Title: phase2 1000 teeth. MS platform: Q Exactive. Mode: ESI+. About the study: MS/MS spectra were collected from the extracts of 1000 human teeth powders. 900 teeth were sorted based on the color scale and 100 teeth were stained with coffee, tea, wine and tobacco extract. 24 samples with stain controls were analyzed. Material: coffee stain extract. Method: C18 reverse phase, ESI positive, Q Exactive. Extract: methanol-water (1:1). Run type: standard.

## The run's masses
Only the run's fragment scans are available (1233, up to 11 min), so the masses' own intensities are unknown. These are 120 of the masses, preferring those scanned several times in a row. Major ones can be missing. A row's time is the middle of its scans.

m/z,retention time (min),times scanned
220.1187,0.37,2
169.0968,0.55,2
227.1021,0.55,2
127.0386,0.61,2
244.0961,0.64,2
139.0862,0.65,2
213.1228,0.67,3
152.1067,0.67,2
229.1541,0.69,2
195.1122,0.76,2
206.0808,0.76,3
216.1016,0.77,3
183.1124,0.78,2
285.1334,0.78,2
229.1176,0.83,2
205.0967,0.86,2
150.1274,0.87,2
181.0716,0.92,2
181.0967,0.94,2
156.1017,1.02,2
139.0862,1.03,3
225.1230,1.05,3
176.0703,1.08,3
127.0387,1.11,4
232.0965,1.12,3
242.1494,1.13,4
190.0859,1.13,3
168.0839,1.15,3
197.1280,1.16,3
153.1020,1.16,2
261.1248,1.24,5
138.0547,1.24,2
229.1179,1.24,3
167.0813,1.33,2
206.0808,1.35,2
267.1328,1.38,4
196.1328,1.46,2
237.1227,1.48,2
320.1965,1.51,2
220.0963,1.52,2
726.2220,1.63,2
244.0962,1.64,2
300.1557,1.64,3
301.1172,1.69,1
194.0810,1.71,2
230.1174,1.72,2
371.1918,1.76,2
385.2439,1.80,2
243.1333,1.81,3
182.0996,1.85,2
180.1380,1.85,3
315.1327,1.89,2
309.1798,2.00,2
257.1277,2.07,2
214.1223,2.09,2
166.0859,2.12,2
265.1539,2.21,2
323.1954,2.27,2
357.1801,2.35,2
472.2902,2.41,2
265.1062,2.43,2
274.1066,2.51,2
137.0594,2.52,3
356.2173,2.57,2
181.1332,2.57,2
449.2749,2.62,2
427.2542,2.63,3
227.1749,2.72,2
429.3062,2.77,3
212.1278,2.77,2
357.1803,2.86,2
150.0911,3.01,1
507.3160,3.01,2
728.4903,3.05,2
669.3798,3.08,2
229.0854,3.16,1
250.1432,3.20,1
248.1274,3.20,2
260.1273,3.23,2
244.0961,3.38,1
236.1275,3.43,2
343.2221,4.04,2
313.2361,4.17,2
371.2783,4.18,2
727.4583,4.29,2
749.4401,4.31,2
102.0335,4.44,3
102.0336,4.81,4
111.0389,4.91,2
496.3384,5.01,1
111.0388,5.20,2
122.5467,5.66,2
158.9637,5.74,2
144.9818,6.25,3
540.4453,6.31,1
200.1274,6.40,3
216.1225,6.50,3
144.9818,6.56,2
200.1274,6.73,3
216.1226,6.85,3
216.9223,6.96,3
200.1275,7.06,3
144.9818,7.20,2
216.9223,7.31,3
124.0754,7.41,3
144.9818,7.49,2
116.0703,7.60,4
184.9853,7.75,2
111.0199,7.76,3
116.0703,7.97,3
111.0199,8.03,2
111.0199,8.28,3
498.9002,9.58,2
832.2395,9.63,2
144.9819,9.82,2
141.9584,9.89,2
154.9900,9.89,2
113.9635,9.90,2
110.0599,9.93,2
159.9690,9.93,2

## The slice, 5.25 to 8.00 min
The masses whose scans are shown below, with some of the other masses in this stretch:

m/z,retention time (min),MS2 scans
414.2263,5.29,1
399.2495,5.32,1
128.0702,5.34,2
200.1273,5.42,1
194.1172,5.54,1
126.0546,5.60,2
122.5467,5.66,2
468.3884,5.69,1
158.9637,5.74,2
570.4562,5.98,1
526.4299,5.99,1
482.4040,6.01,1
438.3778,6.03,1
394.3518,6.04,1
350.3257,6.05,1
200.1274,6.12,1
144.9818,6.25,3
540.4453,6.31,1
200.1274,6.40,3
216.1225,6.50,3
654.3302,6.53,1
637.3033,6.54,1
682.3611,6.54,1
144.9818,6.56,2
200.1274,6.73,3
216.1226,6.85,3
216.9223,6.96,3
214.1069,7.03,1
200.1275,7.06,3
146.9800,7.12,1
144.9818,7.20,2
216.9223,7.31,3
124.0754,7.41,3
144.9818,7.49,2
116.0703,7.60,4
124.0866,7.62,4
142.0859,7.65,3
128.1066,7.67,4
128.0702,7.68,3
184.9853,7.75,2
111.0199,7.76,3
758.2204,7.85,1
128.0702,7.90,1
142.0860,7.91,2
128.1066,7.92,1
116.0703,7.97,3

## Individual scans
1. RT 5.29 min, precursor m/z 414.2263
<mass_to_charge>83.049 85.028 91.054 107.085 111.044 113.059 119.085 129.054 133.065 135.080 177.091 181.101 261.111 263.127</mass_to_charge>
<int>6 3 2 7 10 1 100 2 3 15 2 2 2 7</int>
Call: Ion formula C24H32NO5+; adduct and structure open. (p = 0.96).
Peak assignments: 263.127 C15H19O4+ | 135.080 C9H11O+ | 119.085 C9H11+ | 111.044 C6H7O2+ | 107.085 C8H11+ | 83.049 C5H7O+

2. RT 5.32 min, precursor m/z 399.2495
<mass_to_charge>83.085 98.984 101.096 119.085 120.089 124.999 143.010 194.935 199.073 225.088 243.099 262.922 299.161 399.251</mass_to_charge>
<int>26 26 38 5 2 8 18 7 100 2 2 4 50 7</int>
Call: C18H39O7P, seen as [M+H]+. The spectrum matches Tri(butoxyethyl)phosphate, CCCCOCCOP(=O)(OCCOCCCC)OCCOCCCC (MSI level 2). No standard was run, so an isomer is possible.
Peak assignments: 399.251 C18H40O7P+ (precursor) | 299.161 C12H28O6P+ | 243.099 C8H20O6P+ | 225.088 C8H18O5P+ | 199.073 C6H16O5P+ | 143.010 C2H8O5P+ | 124.999 C2H6O4P+ | 101.096 C6H13O+ | 98.984 H4O4P+ | 83.085 C6H11+

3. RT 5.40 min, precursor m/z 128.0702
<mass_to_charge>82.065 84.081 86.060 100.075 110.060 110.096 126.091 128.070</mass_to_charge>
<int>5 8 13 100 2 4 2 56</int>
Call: Ion formula C6H10NO2+; adduct and structure open. (p = 1.00).
Peak assignments: 128.070 C6H10NO2+ (precursor) | 100.075 C5H10NO+ loss of CO | 86.060 C4H8NO+ loss of C2H2O | 84.081 C5H10N+ loss of CO2 | 82.065 C5H8N+ loss of CH2O2

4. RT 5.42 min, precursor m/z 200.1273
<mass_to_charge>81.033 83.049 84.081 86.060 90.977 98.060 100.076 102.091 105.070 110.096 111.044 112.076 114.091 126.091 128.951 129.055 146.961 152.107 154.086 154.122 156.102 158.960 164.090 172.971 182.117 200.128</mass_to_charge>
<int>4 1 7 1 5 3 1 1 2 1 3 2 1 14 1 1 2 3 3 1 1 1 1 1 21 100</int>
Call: Ion formula C10H18NO3+; adduct and structure open. (p = 0.99).
Peak assignments: 200.128 C10H18NO3+ (precursor) | 182.117 C10H16NO2+ loss of H2O | 156.102 C8H14NO2+ loss of C2H4O | 154.122 C9H16NO+ loss of CH2O2 | 154.086 C8H12NO2+ loss of C2H6O | 152.107 C9H14NO+ loss of CH4O2 | 126.091 C7H12NO+ loss of C3H6O2 | 114.091 C6H12NO+ loss of C4H6O2 | 112.076 C6H10NO+ loss of C4H8O2 | 111.044 C6H7O2+ loss of C4H11NO | 110.096 C7H12N+ loss of C3H6O3 | 105.070 C8H9+ | 102.091 C5H12NO+ loss of C5H6O2 | 98.060 C5H8NO+ | 84.081 C5H10N+ | 83.049 C5H7O+ | 81.033 C5H5O+

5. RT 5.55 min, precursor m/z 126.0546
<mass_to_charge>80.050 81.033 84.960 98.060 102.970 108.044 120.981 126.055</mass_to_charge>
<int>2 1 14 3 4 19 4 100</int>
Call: Ion C6H8NO2+, likely [M+H]+ of C6H7NO2; structure open. (p = 0.94).
Structure candidates for C6H7NO2 [M+H]+, most likely first: 4-aminobenzene-1,3-diol, Nc1ccc(O)cc1O: 7% | 4-Aminocatechol, Nc1ccc(O)c(O)c1: 7% | 3-aminobenzene-1,2-diol, Nc1cccc(O)c1O: 7% | 2-aminobenzene-1,3-diol, Nc1c(O)cccc1O: 5% | aminohydroquinone, Nc1cc(O)ccc1O: 4% | other: 70%
Peak assignments: 126.055 C6H8NO2+ (precursor) | 108.044 C6H6NO+ loss of H2O | 98.060 C5H8NO+ loss of CO | 80.050 C5H6N+ loss of CH2O2

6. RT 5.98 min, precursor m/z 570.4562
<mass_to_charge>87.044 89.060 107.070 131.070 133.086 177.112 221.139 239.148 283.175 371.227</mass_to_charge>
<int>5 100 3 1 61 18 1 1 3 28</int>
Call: Ion C29H64NO9+, likely [M+NH4]+ of C29H60O9; structure open. (p = 0.96). Class: Organooxygen compounds.
Structure candidates for C29H60O9 [M+NH4]+, most likely first: CCCCCCCCCCCC(C)OCCOCCOCCOCCOCCOCCOCCOCCO: 26% | CCCCCCCCCCCCCOCCOCCOCCOCCOCCOCCOCCOCCO: 14% | CCCCCCCCCCC(CC)OCCOCCOCCOCCOCCOCCOCCOCCO (in silico): 4% | CCCCCCC(CCCCCC)OCCOCCOCCOCCOCCOCCOCCOCCO (in silico): 3% | other: 53%
Peak assignments: 371.227 C16H35O9+ | 177.112 C8H17O4+ | 133.086 C6H13O3+ | 89.060 C4H9O2+ | 87.044 C4H7O2+

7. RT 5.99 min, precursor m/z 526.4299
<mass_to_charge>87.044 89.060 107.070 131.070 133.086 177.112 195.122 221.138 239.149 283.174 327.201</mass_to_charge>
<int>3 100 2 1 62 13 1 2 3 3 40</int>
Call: Ion C27H60NO8+, likely [M+NH4]+ of C27H56O8; structure open. (p = 0.99). Class: Organooxygen compounds.
Structure candidates for C27H56O8 [M+NH4]+, most likely first: CCCCCCCCCCCCCOCCOCCOCCOCCOCCOCCOCCO: 19% | CCCCCCCCCCCC(C)OCCOCCOCCOCCOCCOCCOCCO (in silico): 10% | other: 71%
Peak assignments: 327.201 C14H31O8+

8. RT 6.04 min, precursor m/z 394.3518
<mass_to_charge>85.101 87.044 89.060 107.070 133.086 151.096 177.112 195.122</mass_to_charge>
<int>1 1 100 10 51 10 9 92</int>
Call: Ion C21H48NO5+, likely [M+NH4]+ of C21H44O5; structure open. (p = 0.98).
Structure candidates for C21H44O5 [M+NH4]+, most likely first: 2-[2-[2-(2-tridecoxyethoxy)ethoxy]ethoxy]ethanol, CCCCCCCCCCCCCOCCOCCOCCOCCO: 13% | 2-[2-[2-(2-tridecan-7-yloxyethoxy)ethoxy]ethoxy]ethanol, CCCCCCC(CCCCCC)OCCOCCOCCOCCO: 6% | CCCCCCCCCCCC(C)OCCOCCOCCOCCO (in silico): 4% | other: 77%
Peak assignments: 195.122 C8H19O5+ | 151.096 C6H15O4+ | 107.070 C4H11O3+

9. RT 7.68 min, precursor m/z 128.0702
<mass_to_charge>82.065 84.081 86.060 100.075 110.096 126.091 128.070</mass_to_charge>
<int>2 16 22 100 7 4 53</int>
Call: Ion formula C6H10NO2+; adduct and structure open. (p = 1.00).
Peak assignments: 128.070 C6H10NO2+ (precursor) | 100.075 C5H10NO+ loss of CO | 86.060 C4H8NO+ loss of C2H2O | 84.081 C5H10N+ loss of CO2

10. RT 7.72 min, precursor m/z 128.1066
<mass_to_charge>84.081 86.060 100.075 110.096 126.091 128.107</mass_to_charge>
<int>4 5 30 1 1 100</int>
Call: Ion formula C7H14NO+; adduct and structure open. (p = 1.00).
Peak assignments: 128.107 C7H14NO+ (precursor) | 110.096 C7H12N+ loss of H2O | 100.075 C5H10NO+ loss of C2H4 | 86.060 C4H8NO+ loss of C3H6 | 84.081 C5H10N+ loss of C2H4O

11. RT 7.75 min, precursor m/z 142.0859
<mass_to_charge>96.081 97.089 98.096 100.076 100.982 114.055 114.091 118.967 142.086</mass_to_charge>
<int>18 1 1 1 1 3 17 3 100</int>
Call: Ion formula C7H12NO2+; adduct and structure open. (p = 1.00).
Peak assignments: 142.086 C7H12NO2+ (precursor) | 114.091 C6H12NO+ loss of CO | 114.055 C5H8NO2+ loss of C2H4 | 96.081 C6H10N+ loss of CH2O2

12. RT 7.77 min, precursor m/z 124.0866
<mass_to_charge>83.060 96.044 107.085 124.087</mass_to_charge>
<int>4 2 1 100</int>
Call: Ion formula C6H10N3+; adduct and structure open. (p = 0.99).
Peak assignments: 124.087 C6H10N3+ (precursor) | 83.060 C4H7N2+ loss of C2H3N

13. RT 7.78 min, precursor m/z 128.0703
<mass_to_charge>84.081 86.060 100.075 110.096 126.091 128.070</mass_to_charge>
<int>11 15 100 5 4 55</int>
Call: Ion formula C6H10NO2+; adduct and structure open. (p = 1.00).
Peak assignments: 128.070 C6H10NO2+ (precursor) | 100.075 C5H10NO+ loss of CO | 86.060 C4H8NO+ loss of C2H2O | 84.081 C5H10N+ loss of CO2

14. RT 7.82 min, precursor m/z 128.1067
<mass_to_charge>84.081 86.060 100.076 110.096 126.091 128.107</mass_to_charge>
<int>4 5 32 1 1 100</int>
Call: Ion formula C7H14NO+; adduct and structure open. (p = 1.00).
Peak assignments: 128.107 C7H14NO+ (precursor) | 110.096 C7H12N+ loss of H2O | 100.076 C5H10NO+ loss of C2H4 | 86.060 C4H8NO+ loss of C3H6 | 84.081 C5H10N+ loss of C2H4O

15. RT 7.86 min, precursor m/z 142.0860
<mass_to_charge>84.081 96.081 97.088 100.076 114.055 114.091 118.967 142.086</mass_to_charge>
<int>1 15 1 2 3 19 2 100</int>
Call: Ion formula C7H12NO2+; adduct and structure open. (p = 1.00).
Peak assignments: 142.086 C7H12NO2+ (precursor) | 114.091 C6H12NO+ loss of CO | 114.055 C5H8NO2+ loss of C2H4 | 100.076 C5H10NO+ loss of C2H2O | 96.081 C6H10N+ loss of CH2O2 | 84.081 C5H10N+ loss of C2H2O2

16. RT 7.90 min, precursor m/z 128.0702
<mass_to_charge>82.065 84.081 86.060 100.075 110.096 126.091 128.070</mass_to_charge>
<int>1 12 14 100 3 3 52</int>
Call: Ion formula C6H10NO2+; adduct and structure open. (p = 1.00).
Peak assignments: 128.070 C6H10NO2+ (precursor) | 100.075 C5H10NO+ loss of CO | 86.060 C4H8NO+ loss of C2H2O | 84.081 C5H10N+ loss of CO2

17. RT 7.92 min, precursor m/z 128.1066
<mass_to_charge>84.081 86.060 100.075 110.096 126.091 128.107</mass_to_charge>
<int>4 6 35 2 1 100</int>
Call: Ion formula C7H14NO+; adduct and structure open. (p = 1.00).
Peak assignments: 128.107 C7H14NO+ (precursor) | 110.096 C7H12N+ loss of H2O | 100.075 C5H10NO+ loss of C2H4 | 86.060 C4H8NO+ loss of C3H6 | 84.081 C5H10N+ loss of C2H4O

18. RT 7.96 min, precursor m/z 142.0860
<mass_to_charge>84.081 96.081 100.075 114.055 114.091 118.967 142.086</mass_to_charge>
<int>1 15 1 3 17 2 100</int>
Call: Ion formula C7H12NO2+; adduct and structure open. (p = 1.00). Class: Carboxylic acids and derivatives.
Peak assignments: 142.086 C7H12NO2+ (precursor) | 114.091 C6H12NO+ loss of CO | 114.055 C5H8NO2+ loss of C2H4 | 100.075 C5H10NO+ loss of C2H2O | 96.081 C6H10N+ loss of CH2O2

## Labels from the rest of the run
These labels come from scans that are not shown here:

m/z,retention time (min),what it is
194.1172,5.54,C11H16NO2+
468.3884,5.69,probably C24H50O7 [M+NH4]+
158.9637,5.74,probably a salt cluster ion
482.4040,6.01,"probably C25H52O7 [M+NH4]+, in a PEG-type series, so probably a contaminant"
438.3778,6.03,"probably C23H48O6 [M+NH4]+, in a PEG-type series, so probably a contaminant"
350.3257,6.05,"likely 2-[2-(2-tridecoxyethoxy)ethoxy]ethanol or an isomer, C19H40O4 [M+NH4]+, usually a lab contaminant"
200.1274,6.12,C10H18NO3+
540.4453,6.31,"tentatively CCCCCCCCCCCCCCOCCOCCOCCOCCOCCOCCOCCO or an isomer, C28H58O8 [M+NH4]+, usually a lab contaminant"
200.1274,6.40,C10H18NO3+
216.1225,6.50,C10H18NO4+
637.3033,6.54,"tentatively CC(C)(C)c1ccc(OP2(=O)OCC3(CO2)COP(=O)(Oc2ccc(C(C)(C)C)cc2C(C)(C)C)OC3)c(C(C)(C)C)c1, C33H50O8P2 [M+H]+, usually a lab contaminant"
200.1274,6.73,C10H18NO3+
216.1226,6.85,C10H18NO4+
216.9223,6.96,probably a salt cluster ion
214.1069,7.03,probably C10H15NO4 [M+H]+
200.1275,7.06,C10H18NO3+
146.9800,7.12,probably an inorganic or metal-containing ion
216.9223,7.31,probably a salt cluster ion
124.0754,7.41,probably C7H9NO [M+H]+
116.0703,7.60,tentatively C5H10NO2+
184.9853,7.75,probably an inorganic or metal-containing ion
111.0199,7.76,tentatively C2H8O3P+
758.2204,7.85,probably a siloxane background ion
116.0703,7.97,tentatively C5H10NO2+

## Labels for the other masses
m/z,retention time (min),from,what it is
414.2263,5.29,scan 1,C24H32NO5+
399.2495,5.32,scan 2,"putatively Tri(butoxyethyl)phosphate, C18H39O7P [M+H]+, usually a lab contaminant"
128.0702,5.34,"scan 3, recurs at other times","C6H10NO2+ (perhaps background, or a peak's tail)"
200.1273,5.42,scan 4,C10H18NO3+
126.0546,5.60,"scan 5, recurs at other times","probably C6H7NO2 [M+H]+ (perhaps background, or a peak's tail)"
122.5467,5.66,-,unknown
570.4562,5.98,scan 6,"probably C29H60O9 [M+NH4]+, in a PEG-type series, so probably a contaminant"
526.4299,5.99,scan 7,"probably C27H56O8 [M+NH4]+, in a PEG-type series, so probably a contaminant"
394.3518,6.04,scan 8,"probably C21H44O5 [M+NH4]+, in a PEG-type series, so probably a contaminant"
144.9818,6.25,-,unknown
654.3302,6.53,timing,"probably [M+NH4]+ of the molecule that gives 637.3033 (C33H50O8P2), usually a lab contaminant"
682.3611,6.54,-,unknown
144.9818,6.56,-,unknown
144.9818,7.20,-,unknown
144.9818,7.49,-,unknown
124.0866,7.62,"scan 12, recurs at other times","C6H10N3+ (perhaps background, or a peak's tail)"
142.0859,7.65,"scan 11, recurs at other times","C7H12NO2+ (perhaps background, or a peak's tail)"
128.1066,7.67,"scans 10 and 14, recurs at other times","C7H14NO+ (perhaps background, or a peak's tail)"
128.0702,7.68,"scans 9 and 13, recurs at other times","C6H10NO2+ (perhaps background, or a peak's tail)"
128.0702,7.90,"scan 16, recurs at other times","C6H10NO2+ (perhaps background, or a peak's tail)"
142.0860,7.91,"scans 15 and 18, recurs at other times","C7H12NO2+ (perhaps background, or a peak's tail)"
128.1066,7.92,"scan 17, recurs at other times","C7H14NO+ (perhaps background, or a peak's tail)"

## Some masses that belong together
- At 6.54 min, 2 masses probably come from one molecule, tentatively CC(C)(C)c1ccc(OP2(=O)OCC3(CO2)COP(=O)(Oc2ccc(C(C)(C)C)cc2C(C)(C)C)OC3)c(C(C)(C)C)c1 (C33H50O8P2), usually a lab contaminant: 637.3033 [M+H]+ and 654.3302 [M+NH4]+.